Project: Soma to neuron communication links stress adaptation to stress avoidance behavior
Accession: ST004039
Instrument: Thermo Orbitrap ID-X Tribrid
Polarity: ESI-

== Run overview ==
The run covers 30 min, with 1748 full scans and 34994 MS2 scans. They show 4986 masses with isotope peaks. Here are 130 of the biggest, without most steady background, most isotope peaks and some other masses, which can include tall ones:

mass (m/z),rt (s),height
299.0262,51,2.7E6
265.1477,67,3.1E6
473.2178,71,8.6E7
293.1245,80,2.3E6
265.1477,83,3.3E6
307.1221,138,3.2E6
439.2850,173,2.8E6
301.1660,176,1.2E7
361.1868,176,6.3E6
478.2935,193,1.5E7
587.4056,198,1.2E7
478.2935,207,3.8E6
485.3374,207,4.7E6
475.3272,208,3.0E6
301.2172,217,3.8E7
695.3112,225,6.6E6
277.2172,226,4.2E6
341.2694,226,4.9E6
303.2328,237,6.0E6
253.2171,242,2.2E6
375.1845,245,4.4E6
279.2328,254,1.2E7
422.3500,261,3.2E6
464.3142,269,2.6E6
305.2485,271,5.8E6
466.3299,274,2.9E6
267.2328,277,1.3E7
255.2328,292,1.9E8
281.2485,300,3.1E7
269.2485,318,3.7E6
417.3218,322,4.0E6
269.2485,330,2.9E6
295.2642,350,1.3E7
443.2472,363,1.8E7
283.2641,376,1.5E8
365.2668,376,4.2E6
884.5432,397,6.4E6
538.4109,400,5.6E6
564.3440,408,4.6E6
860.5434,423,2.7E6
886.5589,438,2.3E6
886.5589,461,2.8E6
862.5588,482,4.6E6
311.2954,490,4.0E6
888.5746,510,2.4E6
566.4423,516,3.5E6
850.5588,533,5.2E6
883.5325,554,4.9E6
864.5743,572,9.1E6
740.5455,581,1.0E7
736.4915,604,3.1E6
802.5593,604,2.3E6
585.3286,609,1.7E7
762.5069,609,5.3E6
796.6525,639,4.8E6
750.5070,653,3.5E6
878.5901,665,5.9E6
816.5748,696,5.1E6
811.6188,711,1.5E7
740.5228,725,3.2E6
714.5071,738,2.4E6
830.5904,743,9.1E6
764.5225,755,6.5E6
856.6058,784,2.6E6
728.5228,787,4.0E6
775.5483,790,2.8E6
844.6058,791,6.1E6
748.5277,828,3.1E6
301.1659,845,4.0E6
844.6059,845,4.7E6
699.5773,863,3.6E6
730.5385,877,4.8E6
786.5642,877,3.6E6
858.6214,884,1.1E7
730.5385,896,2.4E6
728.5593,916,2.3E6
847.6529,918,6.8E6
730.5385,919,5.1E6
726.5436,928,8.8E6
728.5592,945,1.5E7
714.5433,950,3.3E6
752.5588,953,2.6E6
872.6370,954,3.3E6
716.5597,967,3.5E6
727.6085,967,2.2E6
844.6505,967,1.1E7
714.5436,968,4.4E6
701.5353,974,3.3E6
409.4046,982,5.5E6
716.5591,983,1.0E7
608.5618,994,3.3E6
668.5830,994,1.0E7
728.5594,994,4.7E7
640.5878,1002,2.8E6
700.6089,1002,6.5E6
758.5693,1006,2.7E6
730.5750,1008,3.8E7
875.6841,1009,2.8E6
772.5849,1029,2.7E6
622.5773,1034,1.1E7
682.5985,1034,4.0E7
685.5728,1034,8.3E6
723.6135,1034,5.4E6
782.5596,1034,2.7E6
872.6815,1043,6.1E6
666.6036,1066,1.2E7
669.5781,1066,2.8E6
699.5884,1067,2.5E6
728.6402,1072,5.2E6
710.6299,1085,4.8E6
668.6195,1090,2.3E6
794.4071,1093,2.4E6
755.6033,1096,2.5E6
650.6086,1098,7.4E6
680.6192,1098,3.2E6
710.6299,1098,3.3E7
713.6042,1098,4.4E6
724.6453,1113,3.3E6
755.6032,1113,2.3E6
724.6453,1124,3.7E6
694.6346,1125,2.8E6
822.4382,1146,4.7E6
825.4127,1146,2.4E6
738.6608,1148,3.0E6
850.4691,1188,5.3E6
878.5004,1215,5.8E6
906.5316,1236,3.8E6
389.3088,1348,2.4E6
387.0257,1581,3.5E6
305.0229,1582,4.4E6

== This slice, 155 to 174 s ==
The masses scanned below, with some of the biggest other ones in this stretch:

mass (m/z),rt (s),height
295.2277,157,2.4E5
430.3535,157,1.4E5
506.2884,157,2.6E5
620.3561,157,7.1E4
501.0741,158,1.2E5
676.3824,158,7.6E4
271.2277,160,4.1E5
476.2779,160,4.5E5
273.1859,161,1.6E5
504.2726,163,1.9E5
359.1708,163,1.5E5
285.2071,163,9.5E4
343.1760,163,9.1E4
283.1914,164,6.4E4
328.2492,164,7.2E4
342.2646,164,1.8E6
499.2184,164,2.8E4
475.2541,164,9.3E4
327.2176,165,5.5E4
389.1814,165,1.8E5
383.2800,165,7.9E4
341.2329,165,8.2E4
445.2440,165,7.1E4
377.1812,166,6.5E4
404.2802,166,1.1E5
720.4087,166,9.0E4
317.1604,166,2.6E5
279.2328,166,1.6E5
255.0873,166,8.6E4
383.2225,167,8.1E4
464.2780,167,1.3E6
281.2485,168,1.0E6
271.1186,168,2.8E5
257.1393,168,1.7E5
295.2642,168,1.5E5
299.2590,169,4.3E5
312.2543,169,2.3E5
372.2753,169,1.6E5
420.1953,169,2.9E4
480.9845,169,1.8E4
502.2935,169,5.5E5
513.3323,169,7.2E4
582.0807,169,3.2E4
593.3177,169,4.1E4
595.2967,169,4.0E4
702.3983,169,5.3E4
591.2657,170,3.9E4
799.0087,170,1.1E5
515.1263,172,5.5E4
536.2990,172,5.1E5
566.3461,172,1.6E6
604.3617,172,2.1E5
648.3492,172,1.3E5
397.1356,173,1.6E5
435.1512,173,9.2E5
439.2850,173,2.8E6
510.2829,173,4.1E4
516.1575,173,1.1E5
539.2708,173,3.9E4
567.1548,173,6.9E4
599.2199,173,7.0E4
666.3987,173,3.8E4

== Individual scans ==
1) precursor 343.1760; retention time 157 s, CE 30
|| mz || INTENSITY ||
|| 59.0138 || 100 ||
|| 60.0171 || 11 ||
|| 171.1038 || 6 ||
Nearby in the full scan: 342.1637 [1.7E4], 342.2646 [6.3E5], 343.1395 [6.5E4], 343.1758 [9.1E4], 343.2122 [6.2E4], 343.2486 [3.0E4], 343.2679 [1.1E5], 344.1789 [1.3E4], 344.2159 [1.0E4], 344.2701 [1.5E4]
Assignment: The ion is C17H27O7-. (p = 0.90).
Fragment ions: 59.0138 = C2H3O2-

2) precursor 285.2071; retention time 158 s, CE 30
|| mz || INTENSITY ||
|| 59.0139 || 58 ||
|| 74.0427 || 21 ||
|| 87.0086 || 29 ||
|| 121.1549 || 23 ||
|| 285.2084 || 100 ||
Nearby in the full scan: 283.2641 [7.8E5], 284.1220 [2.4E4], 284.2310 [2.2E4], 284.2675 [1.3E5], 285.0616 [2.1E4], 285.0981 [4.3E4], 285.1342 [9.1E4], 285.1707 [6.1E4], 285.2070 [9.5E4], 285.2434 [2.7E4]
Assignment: The ion is C16H29O4-. (p = 0.92).
Fragment ions: 59.0139 = C2H3O2-; 87.0086 = C3H3O3-; 285.2084 = C16H29O4- precursor

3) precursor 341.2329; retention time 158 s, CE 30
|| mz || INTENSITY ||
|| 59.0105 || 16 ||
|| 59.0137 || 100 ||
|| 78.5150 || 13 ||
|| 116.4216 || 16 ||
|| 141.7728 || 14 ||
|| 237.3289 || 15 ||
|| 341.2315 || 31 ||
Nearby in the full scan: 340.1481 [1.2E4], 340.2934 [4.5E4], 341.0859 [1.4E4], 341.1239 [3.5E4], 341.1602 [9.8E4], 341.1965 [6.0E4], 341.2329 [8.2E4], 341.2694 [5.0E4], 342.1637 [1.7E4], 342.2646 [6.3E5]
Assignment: The ion is C19H33O5-. This scan alone may not settle the call. (p = 0.95) The spectrum may be mixed.
Fragment ions: 59.0137 = C2H3O2-; 341.2315 = C19H33O5- precursor

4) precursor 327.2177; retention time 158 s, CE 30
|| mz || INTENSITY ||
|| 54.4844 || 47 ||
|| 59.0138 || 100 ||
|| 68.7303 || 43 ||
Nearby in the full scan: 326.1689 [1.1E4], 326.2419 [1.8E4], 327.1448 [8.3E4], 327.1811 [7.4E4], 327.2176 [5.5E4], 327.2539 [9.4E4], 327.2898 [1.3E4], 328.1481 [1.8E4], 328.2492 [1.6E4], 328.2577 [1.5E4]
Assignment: Best ion formula, uncertain: C18H31O5-. This scan alone may not settle the call. (p = 0.80) The spectrum may be mixed.
Fragment ions: 59.0138 = C2H3O2-

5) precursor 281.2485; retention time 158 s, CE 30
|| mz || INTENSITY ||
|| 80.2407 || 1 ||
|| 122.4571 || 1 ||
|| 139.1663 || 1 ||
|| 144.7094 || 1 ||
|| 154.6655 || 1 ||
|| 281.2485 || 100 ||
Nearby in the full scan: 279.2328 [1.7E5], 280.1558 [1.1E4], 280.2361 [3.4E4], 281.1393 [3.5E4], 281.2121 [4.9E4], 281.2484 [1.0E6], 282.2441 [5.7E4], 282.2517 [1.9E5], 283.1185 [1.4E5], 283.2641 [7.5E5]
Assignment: Best ion formula, uncertain: C18H33O2-. This scan alone may not settle the call.

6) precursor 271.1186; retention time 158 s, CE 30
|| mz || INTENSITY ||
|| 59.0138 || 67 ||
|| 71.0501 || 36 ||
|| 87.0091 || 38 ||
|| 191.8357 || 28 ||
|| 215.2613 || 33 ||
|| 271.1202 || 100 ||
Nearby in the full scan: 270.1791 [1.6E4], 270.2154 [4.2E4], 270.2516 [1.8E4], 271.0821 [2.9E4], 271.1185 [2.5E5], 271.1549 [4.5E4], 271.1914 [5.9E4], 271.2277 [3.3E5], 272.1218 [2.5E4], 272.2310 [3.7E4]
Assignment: Best ion formula, uncertain: C13H19O6-. (p = 0.64) The spectrum may be mixed.
Fragment ions: 59.0138 = C2H3O2-; 71.0501 = C4H7O-; 87.0091 = C3H3O3-; 271.1202 = C13H19O6- precursor

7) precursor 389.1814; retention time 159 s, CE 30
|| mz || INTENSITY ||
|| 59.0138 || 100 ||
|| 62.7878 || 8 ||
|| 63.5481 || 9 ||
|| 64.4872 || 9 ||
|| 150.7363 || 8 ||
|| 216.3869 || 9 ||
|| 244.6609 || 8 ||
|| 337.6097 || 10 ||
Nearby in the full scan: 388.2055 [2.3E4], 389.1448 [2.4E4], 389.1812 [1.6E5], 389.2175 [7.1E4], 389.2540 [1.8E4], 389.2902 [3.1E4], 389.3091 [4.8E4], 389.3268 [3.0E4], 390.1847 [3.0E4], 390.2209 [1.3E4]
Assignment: The ion is C18H29O9-. This scan alone may not settle the call. (p = 0.97) The spectrum may be mixed.
Fragment ions: 59.0138 = C2H3O2-

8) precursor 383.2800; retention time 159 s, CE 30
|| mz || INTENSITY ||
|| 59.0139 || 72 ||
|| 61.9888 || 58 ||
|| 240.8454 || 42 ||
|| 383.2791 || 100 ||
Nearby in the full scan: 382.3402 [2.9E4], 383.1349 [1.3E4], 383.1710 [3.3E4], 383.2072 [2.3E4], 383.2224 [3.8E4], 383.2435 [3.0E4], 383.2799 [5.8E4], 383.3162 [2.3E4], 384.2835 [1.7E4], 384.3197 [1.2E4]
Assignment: Best ion formula, uncertain: C22H39O5-. This scan alone may not settle the call. The spectrum may be mixed.

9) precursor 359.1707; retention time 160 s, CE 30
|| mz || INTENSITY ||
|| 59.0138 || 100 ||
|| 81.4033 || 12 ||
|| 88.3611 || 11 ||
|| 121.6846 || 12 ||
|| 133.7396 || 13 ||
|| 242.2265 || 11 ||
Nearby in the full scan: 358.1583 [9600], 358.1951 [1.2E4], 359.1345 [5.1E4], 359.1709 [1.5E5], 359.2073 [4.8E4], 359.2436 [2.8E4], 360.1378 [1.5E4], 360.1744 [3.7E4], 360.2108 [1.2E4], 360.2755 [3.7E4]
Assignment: The ion is C17H27O8-. This scan alone may not settle the call. (p = 0.97).
Fragment ions: 59.0138 = C2H3O2-

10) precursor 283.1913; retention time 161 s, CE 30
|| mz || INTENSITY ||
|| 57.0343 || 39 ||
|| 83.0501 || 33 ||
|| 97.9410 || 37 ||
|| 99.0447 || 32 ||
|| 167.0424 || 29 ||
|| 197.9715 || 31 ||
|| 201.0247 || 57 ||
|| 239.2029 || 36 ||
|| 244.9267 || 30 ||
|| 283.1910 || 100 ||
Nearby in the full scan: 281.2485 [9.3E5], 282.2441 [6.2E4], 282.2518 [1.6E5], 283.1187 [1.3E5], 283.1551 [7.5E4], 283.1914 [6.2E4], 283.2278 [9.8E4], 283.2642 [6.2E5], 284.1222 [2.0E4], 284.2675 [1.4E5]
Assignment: Best ion formula, uncertain: C16H27O4-. The spectrum may be mixed.

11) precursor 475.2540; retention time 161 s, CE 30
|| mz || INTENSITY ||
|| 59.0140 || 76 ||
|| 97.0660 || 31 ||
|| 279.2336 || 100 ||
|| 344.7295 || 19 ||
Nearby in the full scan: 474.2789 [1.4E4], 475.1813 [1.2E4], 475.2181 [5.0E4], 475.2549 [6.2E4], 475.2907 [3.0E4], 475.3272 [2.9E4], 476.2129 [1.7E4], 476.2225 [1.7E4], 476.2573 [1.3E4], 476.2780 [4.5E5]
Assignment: Best ion formula, uncertain: C23H39O10-. This scan alone may not settle the call. (p = 0.83) The spectrum may be mixed.
Fragment ions: 59.0140 = C2H3O2-; 97.0660 = C6H9O-; 279.2336 = C18H31O2-

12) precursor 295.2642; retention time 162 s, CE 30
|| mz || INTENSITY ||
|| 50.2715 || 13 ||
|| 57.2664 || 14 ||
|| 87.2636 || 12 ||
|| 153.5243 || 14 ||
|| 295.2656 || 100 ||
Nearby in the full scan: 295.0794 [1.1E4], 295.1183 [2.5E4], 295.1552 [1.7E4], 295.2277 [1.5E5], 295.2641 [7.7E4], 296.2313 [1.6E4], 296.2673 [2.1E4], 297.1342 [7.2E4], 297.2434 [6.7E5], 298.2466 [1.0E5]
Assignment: Best ion formula, uncertain: C19H35O2-. This scan alone may not settle the call. The spectrum may be mixed.

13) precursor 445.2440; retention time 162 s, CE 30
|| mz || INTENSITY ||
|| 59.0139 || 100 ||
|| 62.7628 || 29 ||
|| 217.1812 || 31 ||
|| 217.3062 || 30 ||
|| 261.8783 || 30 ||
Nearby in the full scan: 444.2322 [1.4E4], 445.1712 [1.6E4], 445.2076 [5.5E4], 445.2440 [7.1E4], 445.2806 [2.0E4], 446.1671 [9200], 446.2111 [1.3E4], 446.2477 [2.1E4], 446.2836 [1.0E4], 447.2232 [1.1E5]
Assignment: Best ion formula, uncertain: C22H37O9-. This scan alone may not settle the call. (p = 0.74) The spectrum may be mixed.
Fragment ions: 59.0139 = C2H3O2-; 217.1812 = C12H25O3-

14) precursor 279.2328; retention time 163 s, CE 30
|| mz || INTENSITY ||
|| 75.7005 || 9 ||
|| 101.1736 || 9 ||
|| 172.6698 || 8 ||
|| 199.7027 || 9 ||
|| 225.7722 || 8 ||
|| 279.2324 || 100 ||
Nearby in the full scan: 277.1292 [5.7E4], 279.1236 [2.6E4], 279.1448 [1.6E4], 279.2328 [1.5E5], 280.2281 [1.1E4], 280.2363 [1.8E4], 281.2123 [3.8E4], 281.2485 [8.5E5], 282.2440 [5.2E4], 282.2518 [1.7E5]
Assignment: Best ion formula, uncertain: C18H31O2-. This scan alone may not settle the call.

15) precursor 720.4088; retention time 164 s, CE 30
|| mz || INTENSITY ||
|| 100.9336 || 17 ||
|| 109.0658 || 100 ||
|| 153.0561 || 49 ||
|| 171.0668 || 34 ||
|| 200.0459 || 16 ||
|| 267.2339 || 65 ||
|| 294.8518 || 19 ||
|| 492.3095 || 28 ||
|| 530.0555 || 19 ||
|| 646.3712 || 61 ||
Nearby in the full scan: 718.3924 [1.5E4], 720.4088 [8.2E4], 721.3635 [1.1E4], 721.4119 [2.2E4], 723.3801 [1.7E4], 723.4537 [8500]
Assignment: The ion is C35H63NO12P-. (p = 0.95).
Fragment ions: 109.0658 = C7H9O-; 153.0561 = C8H9O3-; 171.0668 = C8H11O4-; 267.2339 = C17H31O2-; 492.3095 = C24H47NO7P-; 646.3712 = C32H57NO10P-

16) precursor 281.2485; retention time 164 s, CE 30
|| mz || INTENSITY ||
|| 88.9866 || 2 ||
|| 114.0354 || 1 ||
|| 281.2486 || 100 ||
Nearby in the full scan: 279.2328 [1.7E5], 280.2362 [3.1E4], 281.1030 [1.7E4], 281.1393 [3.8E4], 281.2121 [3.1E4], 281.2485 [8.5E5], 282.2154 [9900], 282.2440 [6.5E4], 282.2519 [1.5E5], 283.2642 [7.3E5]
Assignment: The ion is C18H33O2-. This scan alone may not settle the call.

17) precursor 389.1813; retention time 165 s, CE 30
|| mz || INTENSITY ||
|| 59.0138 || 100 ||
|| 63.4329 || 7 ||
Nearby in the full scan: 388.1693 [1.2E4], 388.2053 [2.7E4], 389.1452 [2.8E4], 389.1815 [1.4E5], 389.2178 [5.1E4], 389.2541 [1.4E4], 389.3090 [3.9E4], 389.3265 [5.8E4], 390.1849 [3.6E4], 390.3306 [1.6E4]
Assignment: The ion is C18H29O9-. This scan alone may not settle the call. (p = 0.96) The spectrum may be mixed.
Fragment ions: 59.0138 = C2H3O2-

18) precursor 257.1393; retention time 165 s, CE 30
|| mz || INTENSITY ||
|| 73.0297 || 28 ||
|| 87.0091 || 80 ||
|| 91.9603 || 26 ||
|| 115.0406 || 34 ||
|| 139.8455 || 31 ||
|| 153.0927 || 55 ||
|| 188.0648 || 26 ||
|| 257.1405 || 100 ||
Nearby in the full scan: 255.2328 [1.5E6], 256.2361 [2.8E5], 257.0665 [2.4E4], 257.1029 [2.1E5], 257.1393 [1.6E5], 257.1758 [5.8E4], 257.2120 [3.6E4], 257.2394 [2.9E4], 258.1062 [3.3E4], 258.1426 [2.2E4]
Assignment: Best ion formula, uncertain: C13H21O5-. (p = 0.70) The spectrum may be mixed.
Fragment ions: 73.0297 = C3H5O2-; 87.0091 = C3H3O3-; 115.0406 = C5H7O3-; 153.0927 = C9H13O2-; 257.1405 = C13H21O5- precursor

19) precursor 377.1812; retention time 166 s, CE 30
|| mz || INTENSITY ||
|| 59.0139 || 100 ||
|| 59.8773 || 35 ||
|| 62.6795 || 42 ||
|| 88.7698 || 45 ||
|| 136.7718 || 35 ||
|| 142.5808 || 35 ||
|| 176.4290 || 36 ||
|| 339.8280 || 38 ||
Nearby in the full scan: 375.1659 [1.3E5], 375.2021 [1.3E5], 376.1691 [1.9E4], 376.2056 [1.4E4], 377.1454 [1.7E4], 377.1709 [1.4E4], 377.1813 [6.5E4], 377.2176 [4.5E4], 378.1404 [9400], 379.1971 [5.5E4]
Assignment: Best ion formula, uncertain: C17H29O9-. This scan alone may not settle the call. Some main peaks are unassigned, so the spectrum may be mixed. The spectrum may be mixed.

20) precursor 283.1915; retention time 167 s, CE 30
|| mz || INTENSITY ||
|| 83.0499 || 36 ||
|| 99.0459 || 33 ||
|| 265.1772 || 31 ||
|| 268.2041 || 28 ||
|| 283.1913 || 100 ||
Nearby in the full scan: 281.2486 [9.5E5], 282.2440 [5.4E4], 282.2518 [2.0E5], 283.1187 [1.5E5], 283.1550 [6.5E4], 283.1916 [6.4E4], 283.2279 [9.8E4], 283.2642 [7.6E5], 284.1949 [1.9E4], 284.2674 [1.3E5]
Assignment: The ion is C16H27O4-. (p = 0.91).
Fragment ions: 83.0499 = C5H7O-; 99.0459 = C5H7O2-; 283.1913 = C16H27O4- precursor
Structure candidates for C16H28O4 [M-H]-, most likely first: 12-(3-acetyloxiran-2-yl)dodecanoic acid, CC(=O)C1OC1CCCCCCCCCCCC(=O)O, p=0.09; 3-(2,2-dihydroxycyclododecyl)-2-methylprop-2-enoic acid, CC(=CC1CCCCCCCCCCC1(O)O)C(=O)O, p=0.04; something else, p=0.87

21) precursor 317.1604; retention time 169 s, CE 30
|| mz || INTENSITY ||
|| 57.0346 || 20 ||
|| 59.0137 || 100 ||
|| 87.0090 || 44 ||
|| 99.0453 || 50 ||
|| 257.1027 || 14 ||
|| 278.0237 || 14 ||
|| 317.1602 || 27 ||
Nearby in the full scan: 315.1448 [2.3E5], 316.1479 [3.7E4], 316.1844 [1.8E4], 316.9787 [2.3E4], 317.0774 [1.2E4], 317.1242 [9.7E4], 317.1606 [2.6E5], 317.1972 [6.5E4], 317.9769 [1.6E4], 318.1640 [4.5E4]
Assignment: The ion is C15H25O7-. (p = 0.92).
Fragment ions: 57.0346 = C3H5O-; 59.0137 = C2H3O2-; 87.0090 = C3H3O3-; 99.0453 = C5H7O2-; 257.1027 = C12H17O6-; 317.1602 = C15H25O7- precursor

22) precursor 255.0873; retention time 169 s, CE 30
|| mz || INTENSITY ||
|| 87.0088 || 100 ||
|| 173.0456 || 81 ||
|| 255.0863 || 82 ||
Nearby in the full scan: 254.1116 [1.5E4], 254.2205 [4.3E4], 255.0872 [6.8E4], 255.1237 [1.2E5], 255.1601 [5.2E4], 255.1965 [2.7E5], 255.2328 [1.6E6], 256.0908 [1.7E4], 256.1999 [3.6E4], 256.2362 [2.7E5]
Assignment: The ion is C12H15O6-. (p = 0.97).
Fragment ions: 87.0088 = C3H3O3-; 173.0456 = C7H9O5-; 255.0863 = C12H15O6- precursor

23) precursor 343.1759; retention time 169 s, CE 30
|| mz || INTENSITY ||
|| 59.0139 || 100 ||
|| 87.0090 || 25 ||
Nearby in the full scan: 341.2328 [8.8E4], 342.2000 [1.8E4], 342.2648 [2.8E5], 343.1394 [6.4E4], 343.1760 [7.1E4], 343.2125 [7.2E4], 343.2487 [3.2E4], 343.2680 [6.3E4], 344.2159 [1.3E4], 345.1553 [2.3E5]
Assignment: The ion is C17H27O7-. (p = 0.99).
Fragment ions: 59.0139 = C2H3O2-; 87.0090 = C3H3O3-

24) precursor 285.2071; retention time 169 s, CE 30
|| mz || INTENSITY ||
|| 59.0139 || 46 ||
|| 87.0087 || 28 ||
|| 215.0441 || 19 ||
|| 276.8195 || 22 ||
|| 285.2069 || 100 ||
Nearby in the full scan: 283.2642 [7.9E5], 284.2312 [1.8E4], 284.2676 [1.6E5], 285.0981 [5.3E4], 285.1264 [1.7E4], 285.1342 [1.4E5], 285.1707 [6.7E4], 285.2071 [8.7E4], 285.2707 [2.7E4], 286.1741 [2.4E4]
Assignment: The ion is C16H29O4-. (p = 0.93).
Fragment ions: 59.0139 = C2H3O2-; 87.0087 = C3H3O3-; 285.2069 = C16H29O4- precursor

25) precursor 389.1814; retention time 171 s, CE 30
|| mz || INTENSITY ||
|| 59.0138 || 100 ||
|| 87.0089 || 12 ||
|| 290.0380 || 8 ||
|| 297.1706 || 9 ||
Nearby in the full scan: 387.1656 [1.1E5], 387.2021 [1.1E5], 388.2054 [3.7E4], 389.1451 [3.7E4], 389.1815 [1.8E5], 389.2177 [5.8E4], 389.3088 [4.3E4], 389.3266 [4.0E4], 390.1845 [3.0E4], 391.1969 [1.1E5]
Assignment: The ion is C18H29O9-. (p = 0.95).
Fragment ions: 59.0138 = C2H3O2-; 87.0089 = C3H3O3-; 297.1706 = C16H25O5-

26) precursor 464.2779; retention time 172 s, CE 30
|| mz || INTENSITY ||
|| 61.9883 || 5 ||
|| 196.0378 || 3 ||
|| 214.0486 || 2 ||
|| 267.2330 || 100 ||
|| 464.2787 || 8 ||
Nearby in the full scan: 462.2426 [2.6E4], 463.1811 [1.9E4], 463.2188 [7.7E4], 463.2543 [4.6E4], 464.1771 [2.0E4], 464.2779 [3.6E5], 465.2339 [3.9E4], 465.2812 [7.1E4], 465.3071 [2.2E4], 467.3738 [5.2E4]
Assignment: LPE 17:1, C22H44NO7P, [M-H]-; lysophosphatidylethanolamine by its class-specific fragments. Double-bond position and branching are not determined.
Fragment ions: 267.2330 = C17H31O2-; 464.2787 = C22H43NO7P- precursor

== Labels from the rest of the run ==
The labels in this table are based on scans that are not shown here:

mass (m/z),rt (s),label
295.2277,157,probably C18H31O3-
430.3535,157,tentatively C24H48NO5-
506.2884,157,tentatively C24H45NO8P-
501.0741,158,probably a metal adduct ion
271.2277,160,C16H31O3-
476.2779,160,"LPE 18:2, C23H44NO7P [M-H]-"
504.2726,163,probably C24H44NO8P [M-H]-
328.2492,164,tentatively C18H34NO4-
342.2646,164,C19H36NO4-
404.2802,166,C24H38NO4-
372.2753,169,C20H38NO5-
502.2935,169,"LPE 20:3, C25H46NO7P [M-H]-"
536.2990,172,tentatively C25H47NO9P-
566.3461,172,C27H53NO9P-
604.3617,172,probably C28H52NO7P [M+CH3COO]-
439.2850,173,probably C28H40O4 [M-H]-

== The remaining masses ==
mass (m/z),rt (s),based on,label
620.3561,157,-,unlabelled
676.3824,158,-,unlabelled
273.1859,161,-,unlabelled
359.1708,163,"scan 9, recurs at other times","probably C17H27O8- (perhaps background, or a peak's tail)"
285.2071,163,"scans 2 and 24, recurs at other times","C16H29O4- (perhaps background, or a peak's tail)"
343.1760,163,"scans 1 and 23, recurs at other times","C17H27O7- (perhaps background, or a peak's tail)"
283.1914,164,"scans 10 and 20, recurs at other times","tentatively C16H27O4- (the spectrum may be mixed) (perhaps background, or a peak's tail)"
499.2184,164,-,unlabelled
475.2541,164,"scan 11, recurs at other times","tentatively C23H39O10- (the spectrum may be mixed) (perhaps background, or a peak's tail)"
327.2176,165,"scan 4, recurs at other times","tentatively C18H31O5- (the spectrum may be mixed) (perhaps background, or a peak's tail)"
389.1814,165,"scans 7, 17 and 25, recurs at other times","probably C18H29O9- (the spectrum may be mixed) (perhaps background, or a peak's tail)"
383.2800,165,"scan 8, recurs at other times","tentatively C22H39O5- (the spectrum may be mixed) (perhaps background, or a peak's tail)"
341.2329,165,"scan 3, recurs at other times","probably C19H33O5- (the spectrum may be mixed) (perhaps background, or a peak's tail)"
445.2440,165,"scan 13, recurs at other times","tentatively C22H37O9- (the spectrum may be mixed) (perhaps background, or a peak's tail)"
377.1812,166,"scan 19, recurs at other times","tentatively C17H29O9- (the spectrum may be mixed) (perhaps background, or a peak's tail)"
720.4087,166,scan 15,C35H63NO12P-
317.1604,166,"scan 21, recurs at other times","C15H25O7- (perhaps background, or a peak's tail)"
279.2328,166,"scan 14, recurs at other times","tentatively C18H31O2- (perhaps background, or a peak's tail)"
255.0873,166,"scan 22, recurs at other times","C12H15O6- (perhaps background, or a peak's tail)"
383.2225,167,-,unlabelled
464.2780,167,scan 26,"LPE 17:1, C22H44NO7P [M-H]-"
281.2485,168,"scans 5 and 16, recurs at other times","tentatively C18H33O2- (perhaps background, or a peak's tail)"
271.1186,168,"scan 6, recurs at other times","tentatively C13H19O6- (the spectrum may be mixed) (perhaps background, or a peak's tail)"
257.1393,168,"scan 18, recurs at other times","tentatively C13H21O5- (the spectrum may be mixed) (perhaps background, or a peak's tail)"
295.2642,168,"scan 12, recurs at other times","tentatively C19H35O2- (the spectrum may be mixed) (perhaps background, or a peak's tail)"
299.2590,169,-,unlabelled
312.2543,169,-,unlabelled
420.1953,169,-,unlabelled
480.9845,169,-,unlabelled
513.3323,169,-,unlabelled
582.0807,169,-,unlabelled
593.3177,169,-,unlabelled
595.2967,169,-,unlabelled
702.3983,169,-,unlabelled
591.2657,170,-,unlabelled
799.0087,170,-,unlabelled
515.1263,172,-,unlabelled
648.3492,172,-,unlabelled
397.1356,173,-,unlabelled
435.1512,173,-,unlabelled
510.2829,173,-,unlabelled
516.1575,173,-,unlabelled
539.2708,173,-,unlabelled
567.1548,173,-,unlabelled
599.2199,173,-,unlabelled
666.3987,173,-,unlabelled